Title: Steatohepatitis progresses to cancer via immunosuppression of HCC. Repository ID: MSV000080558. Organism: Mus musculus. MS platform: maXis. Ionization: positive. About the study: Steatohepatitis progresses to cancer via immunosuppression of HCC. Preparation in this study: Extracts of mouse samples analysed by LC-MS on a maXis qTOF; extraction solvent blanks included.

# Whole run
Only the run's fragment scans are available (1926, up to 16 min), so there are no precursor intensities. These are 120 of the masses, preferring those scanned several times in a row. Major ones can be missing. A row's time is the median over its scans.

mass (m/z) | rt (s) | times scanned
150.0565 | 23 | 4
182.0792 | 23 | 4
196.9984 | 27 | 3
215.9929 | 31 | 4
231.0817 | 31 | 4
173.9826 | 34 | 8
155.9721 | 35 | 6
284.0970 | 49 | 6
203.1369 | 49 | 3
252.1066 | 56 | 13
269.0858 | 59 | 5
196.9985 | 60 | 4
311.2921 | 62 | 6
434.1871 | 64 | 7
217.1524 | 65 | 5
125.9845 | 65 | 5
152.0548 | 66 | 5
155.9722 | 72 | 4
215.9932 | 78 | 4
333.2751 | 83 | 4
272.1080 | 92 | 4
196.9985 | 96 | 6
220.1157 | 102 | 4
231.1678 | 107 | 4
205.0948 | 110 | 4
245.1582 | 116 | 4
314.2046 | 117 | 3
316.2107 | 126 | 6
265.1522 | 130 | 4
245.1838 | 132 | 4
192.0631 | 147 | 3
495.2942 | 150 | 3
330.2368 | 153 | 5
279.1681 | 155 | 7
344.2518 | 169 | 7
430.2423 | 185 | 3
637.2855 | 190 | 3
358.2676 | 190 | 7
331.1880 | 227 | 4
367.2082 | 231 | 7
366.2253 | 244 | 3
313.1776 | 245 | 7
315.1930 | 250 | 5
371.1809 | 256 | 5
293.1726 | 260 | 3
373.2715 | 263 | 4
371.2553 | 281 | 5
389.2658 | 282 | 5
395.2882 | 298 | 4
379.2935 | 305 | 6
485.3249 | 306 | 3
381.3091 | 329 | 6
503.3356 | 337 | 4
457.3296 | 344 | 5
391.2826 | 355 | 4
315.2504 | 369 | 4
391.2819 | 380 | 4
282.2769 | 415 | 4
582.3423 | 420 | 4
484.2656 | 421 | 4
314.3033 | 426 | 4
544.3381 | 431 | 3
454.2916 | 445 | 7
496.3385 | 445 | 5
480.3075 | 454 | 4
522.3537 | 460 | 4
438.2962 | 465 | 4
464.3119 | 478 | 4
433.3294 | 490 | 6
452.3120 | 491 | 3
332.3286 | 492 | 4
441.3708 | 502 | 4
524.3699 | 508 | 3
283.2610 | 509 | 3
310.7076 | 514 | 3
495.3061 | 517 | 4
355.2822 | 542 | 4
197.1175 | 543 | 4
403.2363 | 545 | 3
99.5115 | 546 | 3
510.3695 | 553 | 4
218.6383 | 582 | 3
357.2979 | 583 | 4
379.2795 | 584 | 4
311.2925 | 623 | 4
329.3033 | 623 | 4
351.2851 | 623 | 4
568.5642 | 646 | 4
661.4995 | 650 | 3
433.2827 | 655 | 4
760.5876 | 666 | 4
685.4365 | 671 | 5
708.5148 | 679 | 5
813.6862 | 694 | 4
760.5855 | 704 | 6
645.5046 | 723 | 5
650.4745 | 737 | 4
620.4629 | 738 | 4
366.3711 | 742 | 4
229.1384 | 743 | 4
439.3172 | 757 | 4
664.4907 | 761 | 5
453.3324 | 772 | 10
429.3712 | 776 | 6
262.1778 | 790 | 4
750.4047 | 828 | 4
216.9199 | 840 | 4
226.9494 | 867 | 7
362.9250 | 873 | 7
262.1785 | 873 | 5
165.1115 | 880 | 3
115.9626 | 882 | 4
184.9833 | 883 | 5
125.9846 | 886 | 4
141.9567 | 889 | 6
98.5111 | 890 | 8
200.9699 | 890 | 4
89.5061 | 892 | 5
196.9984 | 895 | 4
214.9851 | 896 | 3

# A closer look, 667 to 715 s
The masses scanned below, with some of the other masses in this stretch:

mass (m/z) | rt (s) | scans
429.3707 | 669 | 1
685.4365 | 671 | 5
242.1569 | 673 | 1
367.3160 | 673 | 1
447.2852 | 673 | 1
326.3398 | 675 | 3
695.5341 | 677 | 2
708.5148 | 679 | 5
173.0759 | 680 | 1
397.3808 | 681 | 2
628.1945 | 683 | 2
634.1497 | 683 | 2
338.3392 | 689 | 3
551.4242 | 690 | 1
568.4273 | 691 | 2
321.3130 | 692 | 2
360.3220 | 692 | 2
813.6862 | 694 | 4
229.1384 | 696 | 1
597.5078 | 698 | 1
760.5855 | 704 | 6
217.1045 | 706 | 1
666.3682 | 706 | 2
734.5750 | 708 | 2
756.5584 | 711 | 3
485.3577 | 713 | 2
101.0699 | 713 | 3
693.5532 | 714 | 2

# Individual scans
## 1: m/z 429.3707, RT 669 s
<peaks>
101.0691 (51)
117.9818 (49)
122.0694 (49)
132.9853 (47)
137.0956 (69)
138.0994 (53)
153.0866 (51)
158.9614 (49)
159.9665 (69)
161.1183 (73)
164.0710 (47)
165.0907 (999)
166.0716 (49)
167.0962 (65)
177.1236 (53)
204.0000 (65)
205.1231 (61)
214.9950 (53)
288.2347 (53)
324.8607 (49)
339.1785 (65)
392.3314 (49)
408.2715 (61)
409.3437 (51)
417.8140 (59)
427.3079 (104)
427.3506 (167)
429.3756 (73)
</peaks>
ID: Ion formula C29H49O2+; adduct and structure open. A better scan would help confirm this. (p = 0.96).
Peaks:
m/z 429.3756 C29H49O2+ precursor
m/z 205.1231 C13H17O2+
m/z 165.0907 C10H13O2+
m/z 137.0956 C9H13O+

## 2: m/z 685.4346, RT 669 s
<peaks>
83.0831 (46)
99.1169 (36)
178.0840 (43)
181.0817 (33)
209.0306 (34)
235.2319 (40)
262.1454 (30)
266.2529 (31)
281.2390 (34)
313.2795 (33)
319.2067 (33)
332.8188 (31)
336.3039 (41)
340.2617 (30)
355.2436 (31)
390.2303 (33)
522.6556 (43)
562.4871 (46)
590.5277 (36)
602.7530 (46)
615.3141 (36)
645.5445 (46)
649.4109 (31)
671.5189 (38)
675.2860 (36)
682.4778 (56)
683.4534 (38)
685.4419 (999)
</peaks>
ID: Ion formula C42H63NaO4P+; adduct and structure open. Another ion of the same compound would help confirm this.

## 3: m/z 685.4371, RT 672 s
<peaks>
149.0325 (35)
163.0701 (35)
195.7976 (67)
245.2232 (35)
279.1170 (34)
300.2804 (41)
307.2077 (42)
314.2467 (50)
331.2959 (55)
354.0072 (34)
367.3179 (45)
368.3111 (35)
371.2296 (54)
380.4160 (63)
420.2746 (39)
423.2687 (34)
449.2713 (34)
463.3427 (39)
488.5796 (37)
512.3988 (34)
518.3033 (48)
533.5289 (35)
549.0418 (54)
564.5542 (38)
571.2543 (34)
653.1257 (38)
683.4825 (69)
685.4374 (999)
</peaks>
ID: Ion formula C42H63NaO4P+; adduct and structure open. Another ion of the same compound would help confirm this.

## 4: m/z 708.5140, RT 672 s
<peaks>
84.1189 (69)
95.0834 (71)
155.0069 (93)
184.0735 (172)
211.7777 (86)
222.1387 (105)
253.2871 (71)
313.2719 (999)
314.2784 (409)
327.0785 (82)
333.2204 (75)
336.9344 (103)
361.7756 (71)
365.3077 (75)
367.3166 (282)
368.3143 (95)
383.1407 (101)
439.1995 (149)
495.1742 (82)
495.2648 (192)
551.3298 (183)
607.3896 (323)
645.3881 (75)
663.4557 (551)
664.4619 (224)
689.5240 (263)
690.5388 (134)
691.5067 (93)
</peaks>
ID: Likely the lipid PS O-31:0 (C37H74NO9P, [M+H]+). A better scan would help confirm this. (p = 0.77).
Peaks:
m/z 663.4557 C35H68O9P+ loss of C2H7N
m/z 551.3298 C27H52O9P+
m/z 368.3143 C22H42NO3+
m/z 367.3166 C23H43O3+
m/z 313.2719 C19H37O3+
m/z 253.2871 C18H37+
m/z 184.0735 C5H15NO4P+

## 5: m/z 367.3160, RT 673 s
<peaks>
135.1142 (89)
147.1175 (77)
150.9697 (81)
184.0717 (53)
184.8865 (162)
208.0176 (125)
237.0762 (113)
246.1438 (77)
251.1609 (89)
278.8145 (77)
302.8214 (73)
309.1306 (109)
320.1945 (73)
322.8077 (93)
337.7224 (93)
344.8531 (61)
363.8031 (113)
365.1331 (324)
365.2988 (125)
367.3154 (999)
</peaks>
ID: Best ion formula, uncertain: C21H44NaO3+. A better scan would help confirm this.

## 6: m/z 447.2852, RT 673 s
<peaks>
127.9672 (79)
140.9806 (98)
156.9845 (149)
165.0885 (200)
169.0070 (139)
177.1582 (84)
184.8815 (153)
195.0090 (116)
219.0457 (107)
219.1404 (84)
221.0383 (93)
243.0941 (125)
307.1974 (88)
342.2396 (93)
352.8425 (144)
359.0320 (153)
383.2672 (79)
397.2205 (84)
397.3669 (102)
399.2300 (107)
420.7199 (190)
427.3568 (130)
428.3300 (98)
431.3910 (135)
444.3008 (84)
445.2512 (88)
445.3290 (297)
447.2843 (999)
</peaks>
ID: Best ion formula, uncertain: C28H40NaO3+. Another ion of the same compound would help confirm this.

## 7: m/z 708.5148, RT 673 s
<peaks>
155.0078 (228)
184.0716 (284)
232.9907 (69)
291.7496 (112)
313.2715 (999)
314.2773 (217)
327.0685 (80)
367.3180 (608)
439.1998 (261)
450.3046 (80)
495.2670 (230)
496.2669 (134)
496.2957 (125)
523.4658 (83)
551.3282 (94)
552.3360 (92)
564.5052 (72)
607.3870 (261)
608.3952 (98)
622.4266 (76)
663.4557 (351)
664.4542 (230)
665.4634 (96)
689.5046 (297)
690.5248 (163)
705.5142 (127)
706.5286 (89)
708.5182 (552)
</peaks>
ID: Likely the lipid PS O-31:0 (C37H74NO9P, [M+H]+). A better scan would help confirm this. (p = 0.79).
Peaks:
m/z 708.5182 C37H75NO9P+ precursor
m/z 664.4542 C34H67NO9P+ loss of C3H8
m/z 663.4557 C35H68O9P+ loss of C2H7N
m/z 608.3952 C30H59NO9P+
m/z 564.5052 C32H71NO4P+
m/z 551.3282 C27H52O9P+
m/z 496.2669 C22H43NO9P+
m/z 495.2670 C23H44O9P+
m/z 367.3180 C23H43O3+
m/z 313.2715 C19H37O3+
m/z 184.0716 C5H15NO4P+

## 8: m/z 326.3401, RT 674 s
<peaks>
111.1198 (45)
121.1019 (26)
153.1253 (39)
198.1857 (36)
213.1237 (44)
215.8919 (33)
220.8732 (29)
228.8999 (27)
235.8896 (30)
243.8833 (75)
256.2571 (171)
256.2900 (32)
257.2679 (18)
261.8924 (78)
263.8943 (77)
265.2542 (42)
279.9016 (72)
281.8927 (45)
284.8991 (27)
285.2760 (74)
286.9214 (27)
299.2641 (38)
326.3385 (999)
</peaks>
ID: Ion formula C21H44NO+; adduct and structure open. A better scan would help confirm this.

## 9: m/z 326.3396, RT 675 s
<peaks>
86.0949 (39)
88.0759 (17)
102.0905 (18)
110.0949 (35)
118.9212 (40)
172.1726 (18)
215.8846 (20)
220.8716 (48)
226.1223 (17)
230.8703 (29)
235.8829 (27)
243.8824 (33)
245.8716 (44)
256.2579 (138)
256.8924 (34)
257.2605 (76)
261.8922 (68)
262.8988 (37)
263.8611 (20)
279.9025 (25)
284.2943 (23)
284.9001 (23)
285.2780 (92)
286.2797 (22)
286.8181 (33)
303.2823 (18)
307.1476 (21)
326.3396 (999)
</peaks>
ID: Ion formula C21H44NO+; adduct and structure open. A better scan would help confirm this.

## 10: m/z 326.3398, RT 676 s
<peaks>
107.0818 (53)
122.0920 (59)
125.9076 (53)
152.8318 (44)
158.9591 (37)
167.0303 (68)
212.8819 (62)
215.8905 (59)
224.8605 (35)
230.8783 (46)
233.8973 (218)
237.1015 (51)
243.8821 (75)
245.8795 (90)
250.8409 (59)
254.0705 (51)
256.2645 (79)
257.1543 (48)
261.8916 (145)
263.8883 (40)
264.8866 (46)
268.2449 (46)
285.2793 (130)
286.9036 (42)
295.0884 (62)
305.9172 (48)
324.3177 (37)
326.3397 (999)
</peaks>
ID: Ion formula C21H44NO+; adduct and structure open. A better scan would help confirm this.

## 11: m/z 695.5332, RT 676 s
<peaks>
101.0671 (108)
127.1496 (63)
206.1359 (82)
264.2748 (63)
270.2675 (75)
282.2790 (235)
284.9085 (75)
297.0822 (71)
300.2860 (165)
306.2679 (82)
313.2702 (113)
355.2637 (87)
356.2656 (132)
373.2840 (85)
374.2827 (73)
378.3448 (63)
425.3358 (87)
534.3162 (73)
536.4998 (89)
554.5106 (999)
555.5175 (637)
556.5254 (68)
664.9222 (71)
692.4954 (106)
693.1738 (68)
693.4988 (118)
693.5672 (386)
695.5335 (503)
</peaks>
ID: Reads as inorganic or metal-containing ion. A better scan would help confirm this. (p = 0.75)

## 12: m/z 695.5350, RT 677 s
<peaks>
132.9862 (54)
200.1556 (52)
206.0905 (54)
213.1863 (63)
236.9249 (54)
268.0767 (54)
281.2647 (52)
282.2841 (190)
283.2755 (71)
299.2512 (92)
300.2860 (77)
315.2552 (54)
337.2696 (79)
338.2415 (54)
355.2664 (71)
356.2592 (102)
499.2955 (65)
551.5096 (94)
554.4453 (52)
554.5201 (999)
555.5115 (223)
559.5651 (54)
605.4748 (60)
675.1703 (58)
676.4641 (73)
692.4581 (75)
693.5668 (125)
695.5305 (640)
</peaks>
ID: Reads as inorganic or metal-containing ion. A better scan would help confirm this. (p = 0.70)

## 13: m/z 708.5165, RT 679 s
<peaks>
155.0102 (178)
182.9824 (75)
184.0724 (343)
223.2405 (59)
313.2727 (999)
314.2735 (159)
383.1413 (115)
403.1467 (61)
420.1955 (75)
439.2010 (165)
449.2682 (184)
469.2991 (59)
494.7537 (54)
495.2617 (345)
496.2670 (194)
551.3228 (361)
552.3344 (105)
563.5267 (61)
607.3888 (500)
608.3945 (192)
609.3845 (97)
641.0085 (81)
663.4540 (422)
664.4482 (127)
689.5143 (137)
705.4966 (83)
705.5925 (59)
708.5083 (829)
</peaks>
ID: A weak lead: PS O-31:0, C37H74NO9P, [M+H]+. (p = 0.56).
Peaks:
m/z 708.5083 C37H75NO9P+ precursor
m/z 664.4482 C34H67NO9P+ loss of C3H8
m/z 663.4540 C35H68O9P+ loss of C2H7N
m/z 552.3344 C26H51NO9P+
m/z 496.2670 C22H43NO9P+
m/z 449.2682 C22H42O7P+
m/z 313.2727 C19H37O3+
m/z 223.2405 C16H31+
m/z 184.0724 C5H15NO4P+
m/z 182.9824 C7H4O4P+
m/z 155.0102 C3H8O5P+

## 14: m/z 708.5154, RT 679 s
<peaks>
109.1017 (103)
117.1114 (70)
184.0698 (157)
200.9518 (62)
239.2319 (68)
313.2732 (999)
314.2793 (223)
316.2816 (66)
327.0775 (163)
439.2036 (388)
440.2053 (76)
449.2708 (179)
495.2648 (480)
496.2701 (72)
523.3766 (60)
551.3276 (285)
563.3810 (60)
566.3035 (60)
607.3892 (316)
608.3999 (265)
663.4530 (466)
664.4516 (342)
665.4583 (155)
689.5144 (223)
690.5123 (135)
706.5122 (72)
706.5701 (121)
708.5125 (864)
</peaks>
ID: A weak lead: PS O-31:0, C37H74NO9P, [M+H]+.

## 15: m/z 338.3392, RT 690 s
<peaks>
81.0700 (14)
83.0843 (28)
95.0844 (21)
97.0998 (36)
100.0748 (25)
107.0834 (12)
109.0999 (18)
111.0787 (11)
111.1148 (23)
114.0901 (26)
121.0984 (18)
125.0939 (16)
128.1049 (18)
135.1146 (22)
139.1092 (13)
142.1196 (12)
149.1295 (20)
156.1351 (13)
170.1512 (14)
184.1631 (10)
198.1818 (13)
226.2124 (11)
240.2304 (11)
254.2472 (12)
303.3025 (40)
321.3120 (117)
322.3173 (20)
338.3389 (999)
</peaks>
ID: A weak lead: FA 22:1 amide, C22H43NO, [M+H]+. (p = 0.51).
Peaks:
m/z 338.3389 C22H44NO+ precursor
m/z 321.3120 C22H41O+ loss of NH3
m/z 303.3025 C22H39+ loss of H2O + NH3
m/z 254.2472 C16H32NO+ loss of C6H12
m/z 240.2304 C15H30NO+ loss of C7H14
m/z 114.0901 C6H12NO+
m/z 111.0787 C7H11O+
m/z 109.0999 C8H13+
m/z 100.0748 C5H10NO+
m/z 97.0998 C7H13+
m/z 95.0844 C7H11+
m/z 83.0843 C6H11+
m/z 81.0700 C6H9+

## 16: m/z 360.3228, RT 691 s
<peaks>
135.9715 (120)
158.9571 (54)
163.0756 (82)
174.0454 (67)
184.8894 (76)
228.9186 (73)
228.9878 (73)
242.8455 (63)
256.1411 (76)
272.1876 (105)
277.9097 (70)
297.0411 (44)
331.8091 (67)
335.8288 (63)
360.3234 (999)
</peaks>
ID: Comes out with scan 15, and together they fit one molecule, C22H43NO, as [M+H]+ there and [M+Na]+ here. That would make the ion C22H43NNaO+.

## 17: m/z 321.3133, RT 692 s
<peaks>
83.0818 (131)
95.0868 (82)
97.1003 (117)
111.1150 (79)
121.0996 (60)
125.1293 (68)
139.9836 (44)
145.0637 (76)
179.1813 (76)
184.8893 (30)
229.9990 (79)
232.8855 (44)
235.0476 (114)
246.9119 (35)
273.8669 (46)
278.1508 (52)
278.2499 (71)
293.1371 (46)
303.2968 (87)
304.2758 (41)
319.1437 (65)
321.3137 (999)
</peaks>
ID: Appears at about the same time as scan 15, and together they fit one molecule, C22H43NO, as [M+H]+ there and [M+H-NH3]+ here. So this ion is probably C22H41O+.

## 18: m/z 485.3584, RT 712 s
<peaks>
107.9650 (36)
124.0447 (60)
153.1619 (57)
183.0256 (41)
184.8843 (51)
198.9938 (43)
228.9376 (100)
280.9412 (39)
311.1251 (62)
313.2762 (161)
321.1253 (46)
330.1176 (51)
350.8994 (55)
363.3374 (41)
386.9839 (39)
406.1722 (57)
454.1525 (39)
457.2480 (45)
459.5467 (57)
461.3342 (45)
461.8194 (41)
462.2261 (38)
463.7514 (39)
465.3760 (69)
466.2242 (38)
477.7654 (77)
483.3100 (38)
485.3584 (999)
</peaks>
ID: Best ion formula, uncertain: C29H50NaO4+. Another ion of the same compound would help confirm this.

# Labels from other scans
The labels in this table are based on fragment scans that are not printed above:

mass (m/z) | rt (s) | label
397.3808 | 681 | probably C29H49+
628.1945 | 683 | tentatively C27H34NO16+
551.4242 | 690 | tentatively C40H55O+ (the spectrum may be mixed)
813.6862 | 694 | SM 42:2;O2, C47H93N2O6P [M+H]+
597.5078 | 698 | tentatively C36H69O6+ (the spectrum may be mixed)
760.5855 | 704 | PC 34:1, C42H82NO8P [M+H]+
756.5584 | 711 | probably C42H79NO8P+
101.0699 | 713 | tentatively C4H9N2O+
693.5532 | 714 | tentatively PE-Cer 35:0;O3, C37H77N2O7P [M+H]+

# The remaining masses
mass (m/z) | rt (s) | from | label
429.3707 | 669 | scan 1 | probably C29H49O2+
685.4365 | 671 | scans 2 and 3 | probably C42H63NaO4P+
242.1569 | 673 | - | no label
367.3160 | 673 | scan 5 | tentatively C21H44NaO3+
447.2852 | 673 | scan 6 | tentatively C28H40NaO3+
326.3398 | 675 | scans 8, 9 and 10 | probably C21H44NO+
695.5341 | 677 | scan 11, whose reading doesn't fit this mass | no label
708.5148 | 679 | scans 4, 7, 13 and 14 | likely PS O-31:0, C37H74NO9P [M+H]+
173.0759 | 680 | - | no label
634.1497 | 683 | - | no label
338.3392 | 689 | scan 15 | tentatively FA 22:1 amide, C22H43NO [M+H]+, usually a lab contaminant
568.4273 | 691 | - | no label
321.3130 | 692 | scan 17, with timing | probably [M+H-NH3]+ of the molecule that gives 338.3392 (tentatively FA 22:1 amide), usually a lab contaminant
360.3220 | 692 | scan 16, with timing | probably [M+Na]+ of the molecule that gives 338.3392 (tentatively FA 22:1 amide), usually a lab contaminant
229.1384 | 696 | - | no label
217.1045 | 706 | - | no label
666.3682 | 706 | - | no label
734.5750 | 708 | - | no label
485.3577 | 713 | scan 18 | tentatively C29H50NaO4+

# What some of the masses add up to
- At 689 s, 3 masses probably come from one molecule, tentatively FA 22:1 amide (C22H43NO), usually a lab contaminant: 338.3392 [M+H]+, 360.3220 [M+Na]+ and 321.3130 [M+H-NH3]+.